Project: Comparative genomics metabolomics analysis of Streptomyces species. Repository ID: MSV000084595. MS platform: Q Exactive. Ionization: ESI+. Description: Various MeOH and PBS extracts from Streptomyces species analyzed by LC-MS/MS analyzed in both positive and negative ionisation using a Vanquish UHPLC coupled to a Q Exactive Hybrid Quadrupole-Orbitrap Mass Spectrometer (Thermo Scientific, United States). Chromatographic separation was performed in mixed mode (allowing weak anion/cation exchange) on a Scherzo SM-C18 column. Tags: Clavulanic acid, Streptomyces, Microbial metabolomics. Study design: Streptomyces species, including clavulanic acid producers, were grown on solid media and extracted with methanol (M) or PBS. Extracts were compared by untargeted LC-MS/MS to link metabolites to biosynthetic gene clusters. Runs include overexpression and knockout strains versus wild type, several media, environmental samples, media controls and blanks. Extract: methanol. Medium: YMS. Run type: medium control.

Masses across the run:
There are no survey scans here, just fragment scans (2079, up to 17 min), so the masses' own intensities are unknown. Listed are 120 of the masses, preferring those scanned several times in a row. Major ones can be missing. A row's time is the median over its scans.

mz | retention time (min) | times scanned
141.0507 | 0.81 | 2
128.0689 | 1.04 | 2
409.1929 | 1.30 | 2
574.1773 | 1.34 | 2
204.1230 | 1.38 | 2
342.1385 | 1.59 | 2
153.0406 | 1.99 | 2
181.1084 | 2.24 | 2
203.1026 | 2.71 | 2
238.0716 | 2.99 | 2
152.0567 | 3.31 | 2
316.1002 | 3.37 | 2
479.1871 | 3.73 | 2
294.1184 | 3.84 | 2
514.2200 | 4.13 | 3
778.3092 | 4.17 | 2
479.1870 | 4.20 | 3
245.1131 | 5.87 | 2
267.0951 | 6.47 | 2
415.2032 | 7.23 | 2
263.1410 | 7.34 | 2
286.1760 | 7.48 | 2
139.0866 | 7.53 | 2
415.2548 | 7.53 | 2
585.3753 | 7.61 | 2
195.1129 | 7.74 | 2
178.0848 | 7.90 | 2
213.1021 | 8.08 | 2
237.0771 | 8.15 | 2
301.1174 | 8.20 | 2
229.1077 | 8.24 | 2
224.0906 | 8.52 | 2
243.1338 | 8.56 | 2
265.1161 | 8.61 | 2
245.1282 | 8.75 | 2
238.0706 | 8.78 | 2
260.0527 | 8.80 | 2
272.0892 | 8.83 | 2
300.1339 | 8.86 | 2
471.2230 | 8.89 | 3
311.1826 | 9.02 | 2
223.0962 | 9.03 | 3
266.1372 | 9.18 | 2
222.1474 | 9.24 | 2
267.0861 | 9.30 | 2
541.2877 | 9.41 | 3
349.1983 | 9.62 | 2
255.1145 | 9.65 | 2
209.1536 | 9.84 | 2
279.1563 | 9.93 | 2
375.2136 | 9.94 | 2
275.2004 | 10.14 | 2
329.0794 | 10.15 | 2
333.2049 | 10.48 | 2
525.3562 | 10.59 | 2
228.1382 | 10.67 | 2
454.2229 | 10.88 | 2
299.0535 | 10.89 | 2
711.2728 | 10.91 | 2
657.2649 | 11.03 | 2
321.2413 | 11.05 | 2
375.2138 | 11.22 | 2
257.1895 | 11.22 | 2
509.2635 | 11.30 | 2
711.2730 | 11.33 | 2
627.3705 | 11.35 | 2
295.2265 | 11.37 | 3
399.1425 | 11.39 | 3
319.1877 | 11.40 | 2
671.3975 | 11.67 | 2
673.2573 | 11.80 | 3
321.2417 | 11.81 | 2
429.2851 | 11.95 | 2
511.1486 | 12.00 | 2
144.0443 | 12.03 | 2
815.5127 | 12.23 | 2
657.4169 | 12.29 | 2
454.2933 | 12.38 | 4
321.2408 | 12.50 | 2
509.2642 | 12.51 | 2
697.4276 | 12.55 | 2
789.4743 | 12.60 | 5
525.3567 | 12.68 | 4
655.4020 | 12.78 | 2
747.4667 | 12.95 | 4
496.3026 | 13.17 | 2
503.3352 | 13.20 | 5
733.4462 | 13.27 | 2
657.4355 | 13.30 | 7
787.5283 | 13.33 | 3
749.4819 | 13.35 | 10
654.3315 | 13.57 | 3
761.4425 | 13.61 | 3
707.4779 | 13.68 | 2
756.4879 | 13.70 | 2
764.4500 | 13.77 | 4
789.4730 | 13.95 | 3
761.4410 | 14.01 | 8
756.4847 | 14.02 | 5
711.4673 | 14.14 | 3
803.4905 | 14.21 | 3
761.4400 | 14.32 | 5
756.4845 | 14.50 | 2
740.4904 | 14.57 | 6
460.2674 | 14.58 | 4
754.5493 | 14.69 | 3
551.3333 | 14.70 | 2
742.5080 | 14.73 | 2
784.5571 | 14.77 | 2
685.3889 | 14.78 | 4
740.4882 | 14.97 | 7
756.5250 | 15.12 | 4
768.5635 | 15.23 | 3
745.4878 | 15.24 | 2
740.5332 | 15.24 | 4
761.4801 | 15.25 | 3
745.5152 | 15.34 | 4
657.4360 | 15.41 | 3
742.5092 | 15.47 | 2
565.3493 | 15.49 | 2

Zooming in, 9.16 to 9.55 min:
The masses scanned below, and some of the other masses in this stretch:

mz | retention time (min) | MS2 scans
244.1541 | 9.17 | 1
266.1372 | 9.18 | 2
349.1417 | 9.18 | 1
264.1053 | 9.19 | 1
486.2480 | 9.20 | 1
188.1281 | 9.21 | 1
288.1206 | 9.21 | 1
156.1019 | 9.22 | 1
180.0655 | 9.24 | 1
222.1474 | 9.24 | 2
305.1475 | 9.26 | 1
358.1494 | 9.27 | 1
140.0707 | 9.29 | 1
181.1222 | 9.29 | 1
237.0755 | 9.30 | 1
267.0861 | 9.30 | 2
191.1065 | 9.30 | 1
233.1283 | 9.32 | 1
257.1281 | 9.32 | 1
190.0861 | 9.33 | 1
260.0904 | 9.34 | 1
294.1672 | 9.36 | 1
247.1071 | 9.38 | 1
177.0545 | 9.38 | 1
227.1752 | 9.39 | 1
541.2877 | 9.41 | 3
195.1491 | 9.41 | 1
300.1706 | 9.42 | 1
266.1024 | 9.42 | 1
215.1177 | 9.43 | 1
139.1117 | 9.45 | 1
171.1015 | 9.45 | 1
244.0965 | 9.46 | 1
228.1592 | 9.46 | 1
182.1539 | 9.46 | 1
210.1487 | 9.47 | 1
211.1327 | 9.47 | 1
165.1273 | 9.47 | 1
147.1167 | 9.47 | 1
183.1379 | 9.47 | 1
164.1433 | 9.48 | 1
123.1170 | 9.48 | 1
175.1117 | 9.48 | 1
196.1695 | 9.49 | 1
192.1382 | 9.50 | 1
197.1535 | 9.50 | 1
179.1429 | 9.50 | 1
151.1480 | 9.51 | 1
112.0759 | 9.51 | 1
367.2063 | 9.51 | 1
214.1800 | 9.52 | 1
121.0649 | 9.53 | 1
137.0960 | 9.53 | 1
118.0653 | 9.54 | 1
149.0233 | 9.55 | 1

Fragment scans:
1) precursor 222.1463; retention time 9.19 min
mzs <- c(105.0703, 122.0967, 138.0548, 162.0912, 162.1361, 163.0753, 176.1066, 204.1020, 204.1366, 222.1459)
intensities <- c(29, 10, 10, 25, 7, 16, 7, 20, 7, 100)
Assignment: Ion formula C11H21NNaO2+; adduct and structure open. Another ion of the same compound would help confirm this.

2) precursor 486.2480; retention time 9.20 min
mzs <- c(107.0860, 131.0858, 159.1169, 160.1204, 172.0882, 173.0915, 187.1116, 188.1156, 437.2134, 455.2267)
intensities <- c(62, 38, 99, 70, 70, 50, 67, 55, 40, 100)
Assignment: Ion formula probably C27H36NO7+.
Fragment ions:
107.0860: C8H11+
131.0858: C10H11+
159.1169: C12H15+
172.0882: C12H12O+•
187.1116: C13H15O+

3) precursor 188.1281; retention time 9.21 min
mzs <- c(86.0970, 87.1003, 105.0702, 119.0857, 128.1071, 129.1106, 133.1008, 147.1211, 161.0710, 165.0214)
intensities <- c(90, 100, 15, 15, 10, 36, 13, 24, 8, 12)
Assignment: Ion C9H18NO3+, likely [M+H]+ of C9H17NO3; structure open. Much of the strong signal is not assigned to this ion.

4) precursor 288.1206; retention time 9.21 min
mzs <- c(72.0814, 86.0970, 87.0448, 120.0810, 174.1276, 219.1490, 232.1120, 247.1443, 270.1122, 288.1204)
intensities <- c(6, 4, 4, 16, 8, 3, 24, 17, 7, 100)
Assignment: Ion formula C14H19NNaO4+; adduct and structure open. Another ion of the same compound would help confirm this.

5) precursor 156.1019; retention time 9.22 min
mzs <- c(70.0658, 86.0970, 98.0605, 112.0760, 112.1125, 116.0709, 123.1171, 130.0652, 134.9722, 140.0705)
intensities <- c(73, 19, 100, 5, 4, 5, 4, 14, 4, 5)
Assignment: Ion formula C8H14NO2+; adduct and structure open.
Fragment ions:
70.0658: C4H8N+
86.0970: C5H12N+
98.0605: C5H8NO+
112.0760: C6H10NO+
112.1125: C7H14N+
116.0709: C5H10NO2+
140.0705: C7H10NO2+

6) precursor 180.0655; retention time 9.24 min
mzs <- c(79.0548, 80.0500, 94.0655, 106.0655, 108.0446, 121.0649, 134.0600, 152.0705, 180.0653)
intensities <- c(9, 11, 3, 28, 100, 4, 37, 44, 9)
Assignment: Ion formula C9H10NO3+; adduct and structure open.
Fragment ions:
79.0548: C6H7+
80.0500: C5H6N+
106.0655: C7H8N+
108.0446: C6H6NO+
134.0600: C8H8NO+
152.0705: C8H10NO2+
180.0653: C9H10NO3+ (precursor)
Possible structures (probability):
2-[2-formyl-5-(hydroxymethyl)pyrrol-1-yl]propanoic acid, CC(C(=O)O)n1c(C=O)ccc1CO as [M+H-H2O]+ (in silico) (0.17)
CC1C(=O)OCc2ccc(C=O)n21 as [M+H]+ (0.04)
none of these (0.79)

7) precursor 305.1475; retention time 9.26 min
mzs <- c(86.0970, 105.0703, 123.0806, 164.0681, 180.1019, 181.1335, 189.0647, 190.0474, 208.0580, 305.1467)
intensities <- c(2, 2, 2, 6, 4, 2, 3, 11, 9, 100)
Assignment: Low-mass fragments fit 123.0806 C8H11O+, 105.0703 C8H9+, 86.0970 C5H12N+. Possible markers: 86.0970 (leucine or isoleucine immonium). No confident formula. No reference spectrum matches.

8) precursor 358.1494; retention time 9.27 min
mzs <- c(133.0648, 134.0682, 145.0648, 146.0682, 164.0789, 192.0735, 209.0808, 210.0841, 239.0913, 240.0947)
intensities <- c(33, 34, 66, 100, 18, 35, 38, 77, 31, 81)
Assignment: No confident formula. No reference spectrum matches.

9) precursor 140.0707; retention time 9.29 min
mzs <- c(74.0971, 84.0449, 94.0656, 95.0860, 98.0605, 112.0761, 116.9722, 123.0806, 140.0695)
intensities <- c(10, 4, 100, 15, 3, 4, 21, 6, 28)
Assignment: Ion C7H10NO2+, likely [M+H]+ of C7H9NO2; structure open.
Fragment ions:
94.0656: C6H8N+
112.0761: C6H10NO+
140.0695: C7H10NO2+ (precursor)

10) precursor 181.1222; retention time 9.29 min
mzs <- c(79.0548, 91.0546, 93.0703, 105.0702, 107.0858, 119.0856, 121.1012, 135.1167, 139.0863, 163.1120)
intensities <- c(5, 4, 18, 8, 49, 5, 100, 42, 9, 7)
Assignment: [M+H]+ of C11H16O2; probably Dihydroactinidiolide, CC1(C)CCCC2(C)OC(=O)C=C12 or a near isomer. Likely class: Benzofurans.
Fragment ions:
79.0548: C6H7+
91.0546: C7H7+
93.0703: C7H9+
105.0702: C8H9+
107.0858: C8H11+
119.0856: C9H11+
121.1012: C9H13+
135.1167: C10H15+
163.1120: C11H15O+
Possible structures for C11H16O2 [M+H]+ (probability):
Dihydroactinidiolide, CC1(C)CCCC2(C)OC(=O)C=C12 (0.47)
none of these (0.53)

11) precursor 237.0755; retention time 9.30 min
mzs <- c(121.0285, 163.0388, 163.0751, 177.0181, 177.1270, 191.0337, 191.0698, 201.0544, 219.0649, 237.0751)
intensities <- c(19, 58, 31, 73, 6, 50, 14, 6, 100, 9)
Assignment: Tentatively Orthosporin, CC(O)Cc1cc2cc(O)cc(O)c2c(=O)o1 (C12H12O5, [M+H]+). Likely class: Isocoumarins and derivatives.
Fragment ions:
121.0285: C7H5O2+
163.0388: C9H7O3+
163.0751: C10H11O2+
177.0181: C9H5O4+
191.0337: C10H7O4+
191.0698: C11H11O3+
201.0544: C12H9O3+
219.0649: C12H11O4+
237.0751: C12H13O5+ (precursor)
Possible structures for C12H12O5 [M+H]+ (probability):
Orthosporin, CC(O)Cc1cc2cc(O)cc(O)c2c(=O)o1 (0.66)
none of these (0.34)

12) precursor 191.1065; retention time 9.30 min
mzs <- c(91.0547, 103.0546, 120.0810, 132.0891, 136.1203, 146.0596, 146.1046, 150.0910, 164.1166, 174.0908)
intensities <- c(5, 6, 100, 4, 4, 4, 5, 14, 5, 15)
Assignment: Low-mass fragments fit 120.0810 C8H10N+, 103.0546 C8H7+. Possible markers: 120.0810 (phenylalanine immonium). No confident formula. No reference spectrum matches.

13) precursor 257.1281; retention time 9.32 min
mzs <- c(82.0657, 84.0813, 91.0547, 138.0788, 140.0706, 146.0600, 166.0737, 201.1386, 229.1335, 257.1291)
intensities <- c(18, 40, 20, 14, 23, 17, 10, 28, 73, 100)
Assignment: Ion formula C15H17N2O2+; adduct and structure open.
Fragment ions:
82.0657: C5H8N+
84.0813: C5H10N+
91.0547: C7H7+
138.0788: C7H10N2O+•
140.0706: C7H10NO2+
146.0600: C9H8NO+
166.0737: C8H10N2O2+•
201.1386: C13H17N2+
229.1335: C14H17N2O+
257.1291: C15H17N2O2+ (precursor)

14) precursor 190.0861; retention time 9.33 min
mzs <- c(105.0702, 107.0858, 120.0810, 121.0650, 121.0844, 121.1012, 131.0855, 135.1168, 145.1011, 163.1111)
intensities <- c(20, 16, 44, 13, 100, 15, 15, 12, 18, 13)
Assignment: Ion formula probably C11H12NO2+. Much of the strong signal is not assigned to this ion.

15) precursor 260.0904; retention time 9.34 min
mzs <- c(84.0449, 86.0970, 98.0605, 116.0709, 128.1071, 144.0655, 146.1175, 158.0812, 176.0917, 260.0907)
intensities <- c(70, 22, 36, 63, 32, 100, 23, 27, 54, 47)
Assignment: Low-mass fragments fit 158.0812 C7H12NO3+, 146.1175 C7H16NO2+, 144.0655 C6H10NO3+, 116.0709 C5H10NO2+, 98.0605 C5H8NO+, 86.0970 C5H12N+, 84.0449 C4H6NO+. Possible markers: 86.0970 (leucine or isoleucine immonium), 84.0449 (glutamate or glutamine fragment). No confident formula. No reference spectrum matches.

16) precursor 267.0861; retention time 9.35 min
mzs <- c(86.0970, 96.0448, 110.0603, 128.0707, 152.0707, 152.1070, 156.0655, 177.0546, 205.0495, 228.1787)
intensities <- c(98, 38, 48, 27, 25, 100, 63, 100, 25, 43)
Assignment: Low-mass fragments fit 156.0655 C7H10NO3+, 128.0707 C6H10NO2+, 110.0603 C6H8NO+, 96.0448 C5H6NO+, 86.0970 C5H12N+. Possible markers: 86.0970 (leucine or isoleucine immonium). No confident formula. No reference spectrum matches.

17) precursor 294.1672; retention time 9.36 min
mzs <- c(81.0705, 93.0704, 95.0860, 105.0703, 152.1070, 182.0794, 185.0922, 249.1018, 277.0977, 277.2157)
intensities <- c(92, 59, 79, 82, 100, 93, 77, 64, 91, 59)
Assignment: Ion formula probably C14H25NNaO4+. Another ion of the same compound would help confirm this.
Fragment ions:
81.0705: C6H9+
93.0704: C7H9+
95.0860: C7H11+
105.0703: C8H9+
152.1070: C9H14NO+
182.0794: C7H13NNaO3+

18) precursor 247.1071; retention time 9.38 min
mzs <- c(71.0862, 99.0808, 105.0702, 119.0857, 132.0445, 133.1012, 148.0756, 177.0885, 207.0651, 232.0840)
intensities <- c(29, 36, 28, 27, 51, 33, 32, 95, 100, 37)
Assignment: Ion C13H15N2O3+, likely [M+H]+ of C13H14N2O3; structure open. This scan alone may not settle the call.
Fragment ions:
71.0862: C5H11+
99.0808: C6H11O+
105.0702: C8H9+
119.0857: C9H11+
132.0445: C8H6NO+
133.1012: C10H13+
148.0756: C9H10NO+
232.0840: C12H12N2O3+•

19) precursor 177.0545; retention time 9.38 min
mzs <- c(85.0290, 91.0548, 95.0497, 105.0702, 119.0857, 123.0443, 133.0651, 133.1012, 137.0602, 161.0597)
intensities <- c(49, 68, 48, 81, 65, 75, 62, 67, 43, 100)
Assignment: Neutral losses: CO2 to 133.0651, C3H2O3 to 91.0548. Tentative formulas, best first: C10H9O3+ 0.86. Under C10H9O3+: fragment formulas: 133.0651 C9H9O+, 123.0443 C7H7O2+, 105.0702 C8H9+, 95.0497 C6H7O+, 91.0548 C7H7+, 85.0290 C4H5O2+. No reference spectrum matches.

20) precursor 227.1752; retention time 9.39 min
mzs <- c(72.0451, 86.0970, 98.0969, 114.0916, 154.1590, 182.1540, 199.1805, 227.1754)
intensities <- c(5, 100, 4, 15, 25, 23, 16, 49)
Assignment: Ion formula C12H23N2O2+; adduct and structure open. Likely class: Carboxylic acids and derivatives.
Fragment ions:
72.0451: C3H6NO+
86.0970: C5H12N+
98.0969: C6H12N+
114.0916: C6H12NO+
154.1590: C10H20N+
182.1540: C11H20NO+
199.1805: C11H23N2O+
227.1754: C12H23N2O2+ (precursor)

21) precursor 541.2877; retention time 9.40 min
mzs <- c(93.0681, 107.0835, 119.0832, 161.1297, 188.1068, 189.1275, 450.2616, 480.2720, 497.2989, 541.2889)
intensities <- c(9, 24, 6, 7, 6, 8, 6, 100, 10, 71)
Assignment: [M+Na]+ of C28H42N2O7; a weak lead is COC1CCC=C(C)C(=O)Nc2ccc(O)c(c2)CC(C)CC(OC)C(O)C(C)C=C(C)C1OC(N)=O or something close to it.
Fragment ions:
188.1068: C12H14NO+
189.1275: C13H17O+
450.2616: C26H37NNaO4+
480.2720: C27H39NNaO5+
497.2989: C27H42N2NaO5+
541.2889: C28H42N2NaO7+ (precursor)

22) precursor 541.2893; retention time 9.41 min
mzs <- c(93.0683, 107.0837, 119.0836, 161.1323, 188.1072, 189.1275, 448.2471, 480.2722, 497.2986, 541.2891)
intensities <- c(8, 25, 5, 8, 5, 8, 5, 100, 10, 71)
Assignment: [M+Na]+ of C28H42N2O7; a weak lead is COC1CCC=C(C)C(=O)Nc2ccc(O)c(c2)CC(C)CC(OC)C(O)C(C)C=C(C)C1OC(N)=O or something close to it.
Fragment ions:
161.1323: C12H17+
188.1072: C12H14NO+
189.1275: C13H17O+
448.2471: C26H35NNaO4+
480.2722: C27H39NNaO5+
497.2986: C27H42N2NaO5+
541.2891: C28H42N2NaO7+ (precursor)

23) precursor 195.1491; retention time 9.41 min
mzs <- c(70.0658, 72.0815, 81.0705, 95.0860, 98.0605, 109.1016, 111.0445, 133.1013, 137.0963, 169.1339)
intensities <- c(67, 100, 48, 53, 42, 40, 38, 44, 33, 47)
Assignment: Ion formula probably C11H19N2O+. May be an in-source fragment.
Fragment ions:
70.0658: C4H8N+
72.0815: C4H10N+
81.0705: C6H9+
95.0860: C7H11+
98.0605: C5H8NO+
109.1016: C8H13+
133.1013: C10H13+
137.0963: C9H13O+
169.1339: C9H17N2O+

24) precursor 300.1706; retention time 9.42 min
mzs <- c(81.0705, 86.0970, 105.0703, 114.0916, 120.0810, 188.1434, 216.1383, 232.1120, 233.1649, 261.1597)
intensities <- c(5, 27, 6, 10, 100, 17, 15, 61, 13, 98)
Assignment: Tentative formulas, best first: C17H22N3O2+ 0.87. If right, neutral C17H21N3O2, [M+H]+. Under C17H22N3O2+: fragment formulas: 261.1597 C15H21N2O2+, 233.1649 C14H21N2O+, 216.1383 C14H18NO+, 188.1434 C13H18N+, 120.0810 C8H10N+, 114.0916 C6H12NO+, 105.0703 C8H9+, 86.0970 C5H12N+, 81.0705 C6H9+. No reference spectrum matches.

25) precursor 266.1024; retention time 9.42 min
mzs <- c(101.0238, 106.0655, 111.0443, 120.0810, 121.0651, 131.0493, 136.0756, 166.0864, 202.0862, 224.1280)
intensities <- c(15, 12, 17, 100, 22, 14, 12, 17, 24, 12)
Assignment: Ion C13H16NO5+, likely [M+H]+ of C13H15NO5; structure open. Likely class: Carboxylic acids and derivatives.
Fragment ions:
101.0238: C4H5O3+
106.0655: C7H8N+
111.0443: C6H7O2+
120.0810: C8H10N+
121.0651: C8H9O+
131.0493: C9H7O+
136.0756: C8H10NO+
166.0864: C9H12NO2+
202.0862: C12H12NO2+
Possible structures for C13H15NO5 [M+H]+ (probability):
N-succinyl-phenylalanine, O=C(O)CCC(=O)NC(Cc1ccccc1)C(=O)O (0.49)
none of these (0.51)

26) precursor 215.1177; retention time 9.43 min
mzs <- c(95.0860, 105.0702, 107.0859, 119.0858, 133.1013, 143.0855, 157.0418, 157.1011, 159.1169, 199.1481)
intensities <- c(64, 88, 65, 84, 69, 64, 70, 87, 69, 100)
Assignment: Ion C13H15N2O+, likely [M+H]+ of C13H14N2O; structure open. This scan alone may not settle the call.
Fragment ions:
95.0860: C7H11+
105.0702: C8H9+
107.0859: C8H11+
119.0858: C9H11+
133.1013: C10H13+
143.0855: C11H11+
157.1011: C12H13+
159.1169: C12H15+
Possible structures for C13H14N2O [M+H]+ (probability):
N-[(4-methoxyphenyl)methyl]pyridin-2-amine, COc1ccc(CNc2ccccn2)cc1 (0.12)
none of these (0.88)

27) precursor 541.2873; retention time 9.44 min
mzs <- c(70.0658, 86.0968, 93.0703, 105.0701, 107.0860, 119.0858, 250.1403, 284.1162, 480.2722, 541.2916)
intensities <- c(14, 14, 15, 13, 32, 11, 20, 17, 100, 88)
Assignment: Ion C28H42N2NaO7+, likely [M+Na]+ of C28H42N2O7; structure open. This scan alone may not settle the call.
Fragment ions:
70.0658: C4H8N+
86.0968: C5H12N+
93.0703: C7H9+
105.0701: C8H9+
107.0860: C8H11+
119.0858: C9H11+
284.1162: C16H16N2O3+•
480.2722: C27H39NNaO5+
541.2916: C28H42N2NaO7+ (precursor)

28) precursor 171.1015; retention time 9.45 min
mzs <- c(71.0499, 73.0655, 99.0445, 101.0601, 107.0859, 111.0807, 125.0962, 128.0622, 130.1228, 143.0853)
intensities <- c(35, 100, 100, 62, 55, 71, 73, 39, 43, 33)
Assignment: Neutral losses: CH2O2 to 125.0962, C2H4O2 to 111.0807, CH2O2 + H2O to 107.0859. Low-mass fragments fit 125.0962 C8H13O+, 111.0807 C7H11O+, 107.0859 C8H11+, 101.0601 C5H9O2+, 99.0445 C5H7O2+. No confident formula. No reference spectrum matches.

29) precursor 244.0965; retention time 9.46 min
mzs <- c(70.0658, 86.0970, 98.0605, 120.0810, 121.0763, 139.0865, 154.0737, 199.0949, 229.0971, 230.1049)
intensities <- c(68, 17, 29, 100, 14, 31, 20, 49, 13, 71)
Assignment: Ion formula probably C14H14NO3+. Another ion of the same compound would help confirm this.

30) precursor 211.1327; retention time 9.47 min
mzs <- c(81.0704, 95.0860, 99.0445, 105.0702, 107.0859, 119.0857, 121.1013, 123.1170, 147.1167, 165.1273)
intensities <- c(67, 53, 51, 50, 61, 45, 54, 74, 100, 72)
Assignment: Ion formula C12H19O3+; adduct and structure open.
Fragment ions:
81.0704: C6H9+
95.0860: C7H11+
99.0445: C5H7O2+
105.0702: C8H9+
107.0859: C8H11+
119.0857: C9H11+
121.1013: C9H13+
123.1170: C9H15+
147.1167: C11H15+
165.1273: C11H17O+

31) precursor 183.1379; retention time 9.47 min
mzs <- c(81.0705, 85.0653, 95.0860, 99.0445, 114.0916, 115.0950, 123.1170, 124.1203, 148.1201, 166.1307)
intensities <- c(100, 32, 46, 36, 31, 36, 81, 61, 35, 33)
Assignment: Ion C11H19O2+, likely [M+H]+ of C11H18O2; structure open.
Fragment ions:
81.0705: C6H9+
85.0653: C5H9O+
95.0860: C7H11+
99.0445: C5H7O2+
123.1170: C9H15+

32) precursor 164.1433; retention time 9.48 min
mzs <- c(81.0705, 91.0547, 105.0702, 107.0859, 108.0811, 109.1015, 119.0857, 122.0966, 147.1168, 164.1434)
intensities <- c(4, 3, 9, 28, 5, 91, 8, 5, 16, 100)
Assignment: Ion formula C11H18N+; adduct and structure open.
Fragment ions:
81.0705: C6H9+
105.0702: C8H9+
107.0859: C8H11+
108.0811: C7H10N+
109.1015: C8H13+
119.0857: C9H11+
122.0966: C8H12N+
147.1168: C11H15+
164.1434: C11H18N+ (precursor)

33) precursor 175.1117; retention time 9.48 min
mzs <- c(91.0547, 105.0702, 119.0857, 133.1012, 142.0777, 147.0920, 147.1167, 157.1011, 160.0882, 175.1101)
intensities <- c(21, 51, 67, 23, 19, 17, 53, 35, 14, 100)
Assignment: Ion formula C12H15O+; adduct and structure open.
Fragment ions:
91.0547: C7H7+
105.0702: C8H9+
119.0857: C9H11+
133.1012: C10H13+
142.0777: C11H10+•
147.1167: C11H15+
157.1011: C12H13+
160.0882: C11H12O+•
175.1101: C12H15O+ (precursor)

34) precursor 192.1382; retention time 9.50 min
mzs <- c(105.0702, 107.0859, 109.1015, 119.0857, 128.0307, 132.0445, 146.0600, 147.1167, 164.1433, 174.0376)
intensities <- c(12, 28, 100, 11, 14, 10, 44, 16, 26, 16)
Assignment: Ion C12H18NO+, likely [M+H]+ of C12H17NO; structure open.
Fragment ions:
105.0702: C8H9+
107.0859: C8H11+
109.1015: C8H13+
119.0857: C9H11+
147.1167: C11H15+
164.1433: C11H18N+

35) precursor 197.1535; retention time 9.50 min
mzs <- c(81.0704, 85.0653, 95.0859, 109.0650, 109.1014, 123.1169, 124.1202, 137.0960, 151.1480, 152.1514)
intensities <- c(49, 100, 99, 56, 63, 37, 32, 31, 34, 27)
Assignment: Ion formula C12H21O2+; adduct and structure open.
Fragment ions:
81.0704: C6H9+
85.0653: C5H9O+
95.0859: C7H11+
109.0650: C7H9O+
109.1014: C8H13+
123.1169: C9H15+
137.0960: C9H13O+
151.1480: C11H19+

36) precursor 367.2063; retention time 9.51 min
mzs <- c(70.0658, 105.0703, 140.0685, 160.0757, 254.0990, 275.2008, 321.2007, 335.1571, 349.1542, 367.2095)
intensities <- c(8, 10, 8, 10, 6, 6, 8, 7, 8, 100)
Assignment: Neutral losses: CH2O2 to 321.2007. Low-mass fragments fit 105.0703 C8H9+. No confident formula. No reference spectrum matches.

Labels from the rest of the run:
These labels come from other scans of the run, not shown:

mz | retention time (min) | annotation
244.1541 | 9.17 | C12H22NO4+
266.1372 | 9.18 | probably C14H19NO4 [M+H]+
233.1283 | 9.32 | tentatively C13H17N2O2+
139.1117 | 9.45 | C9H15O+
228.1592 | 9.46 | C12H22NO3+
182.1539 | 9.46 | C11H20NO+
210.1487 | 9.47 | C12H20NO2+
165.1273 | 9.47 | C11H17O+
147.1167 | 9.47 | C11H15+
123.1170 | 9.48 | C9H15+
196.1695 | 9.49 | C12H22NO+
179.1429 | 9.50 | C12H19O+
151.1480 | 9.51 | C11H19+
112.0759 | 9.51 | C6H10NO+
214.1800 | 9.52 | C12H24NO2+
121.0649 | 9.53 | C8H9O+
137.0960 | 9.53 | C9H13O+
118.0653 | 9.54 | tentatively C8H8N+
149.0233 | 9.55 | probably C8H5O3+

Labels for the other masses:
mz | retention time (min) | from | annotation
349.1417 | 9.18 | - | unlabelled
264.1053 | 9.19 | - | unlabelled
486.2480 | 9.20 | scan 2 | tentatively C27H36NO7+
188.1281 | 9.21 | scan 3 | probably C9H17NO3 [M+H]+ (the spectrum may be mixed)
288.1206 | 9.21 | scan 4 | probably C14H19NNaO4+
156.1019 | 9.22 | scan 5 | C8H14NO2+
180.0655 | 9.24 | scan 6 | C9H10NO3+
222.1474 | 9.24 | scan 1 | probably C11H21NNaO2+
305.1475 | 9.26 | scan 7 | unlabelled
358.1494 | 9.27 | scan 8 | unlabelled
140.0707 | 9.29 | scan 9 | probably C7H9NO2 [M+H]+
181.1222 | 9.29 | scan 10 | likely Dihydroactinidiolide or an isomer, C11H16O2 [M+H]+
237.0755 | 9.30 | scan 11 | tentatively Orthosporin, C12H12O5 [M+H]+
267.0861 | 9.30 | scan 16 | unlabelled
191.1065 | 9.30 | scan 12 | unlabelled
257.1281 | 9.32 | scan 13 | C15H17N2O2+
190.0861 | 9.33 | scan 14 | tentatively C11H12NO2+ (the spectrum may be mixed)
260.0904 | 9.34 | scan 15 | unlabelled
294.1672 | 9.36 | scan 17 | tentatively C14H25NNaO4+
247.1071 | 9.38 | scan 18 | probably C13H14N2O3 [M+H]+
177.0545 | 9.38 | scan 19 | unlabelled
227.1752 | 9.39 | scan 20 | C12H23N2O2+
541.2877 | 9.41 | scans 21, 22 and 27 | tentatively COC1CCC=C(C)C(=O)Nc2ccc(O)c(c2)CC(C)CC(OC)C(O)C(C)C=C(C)C1OC(N)=O or an isomer, C28H42N2O7 [M+Na]+
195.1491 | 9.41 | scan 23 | tentatively C11H19N2O+
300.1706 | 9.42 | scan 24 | unlabelled
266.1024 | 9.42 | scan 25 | probably C13H15NO5 [M+H]+
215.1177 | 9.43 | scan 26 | probably C13H14N2O [M+H]+
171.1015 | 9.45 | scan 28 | unlabelled
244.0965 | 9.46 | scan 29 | tentatively C14H14NO3+
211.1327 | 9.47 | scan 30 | C12H19O3+
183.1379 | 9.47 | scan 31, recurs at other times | probably C11H18O2 [M+H]+ (perhaps background, or a peak's tail)
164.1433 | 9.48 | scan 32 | C11H18N+
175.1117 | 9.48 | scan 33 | C12H15O+
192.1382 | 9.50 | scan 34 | probably C12H17NO [M+H]+
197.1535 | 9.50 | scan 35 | C12H21O2+
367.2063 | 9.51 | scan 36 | unlabelled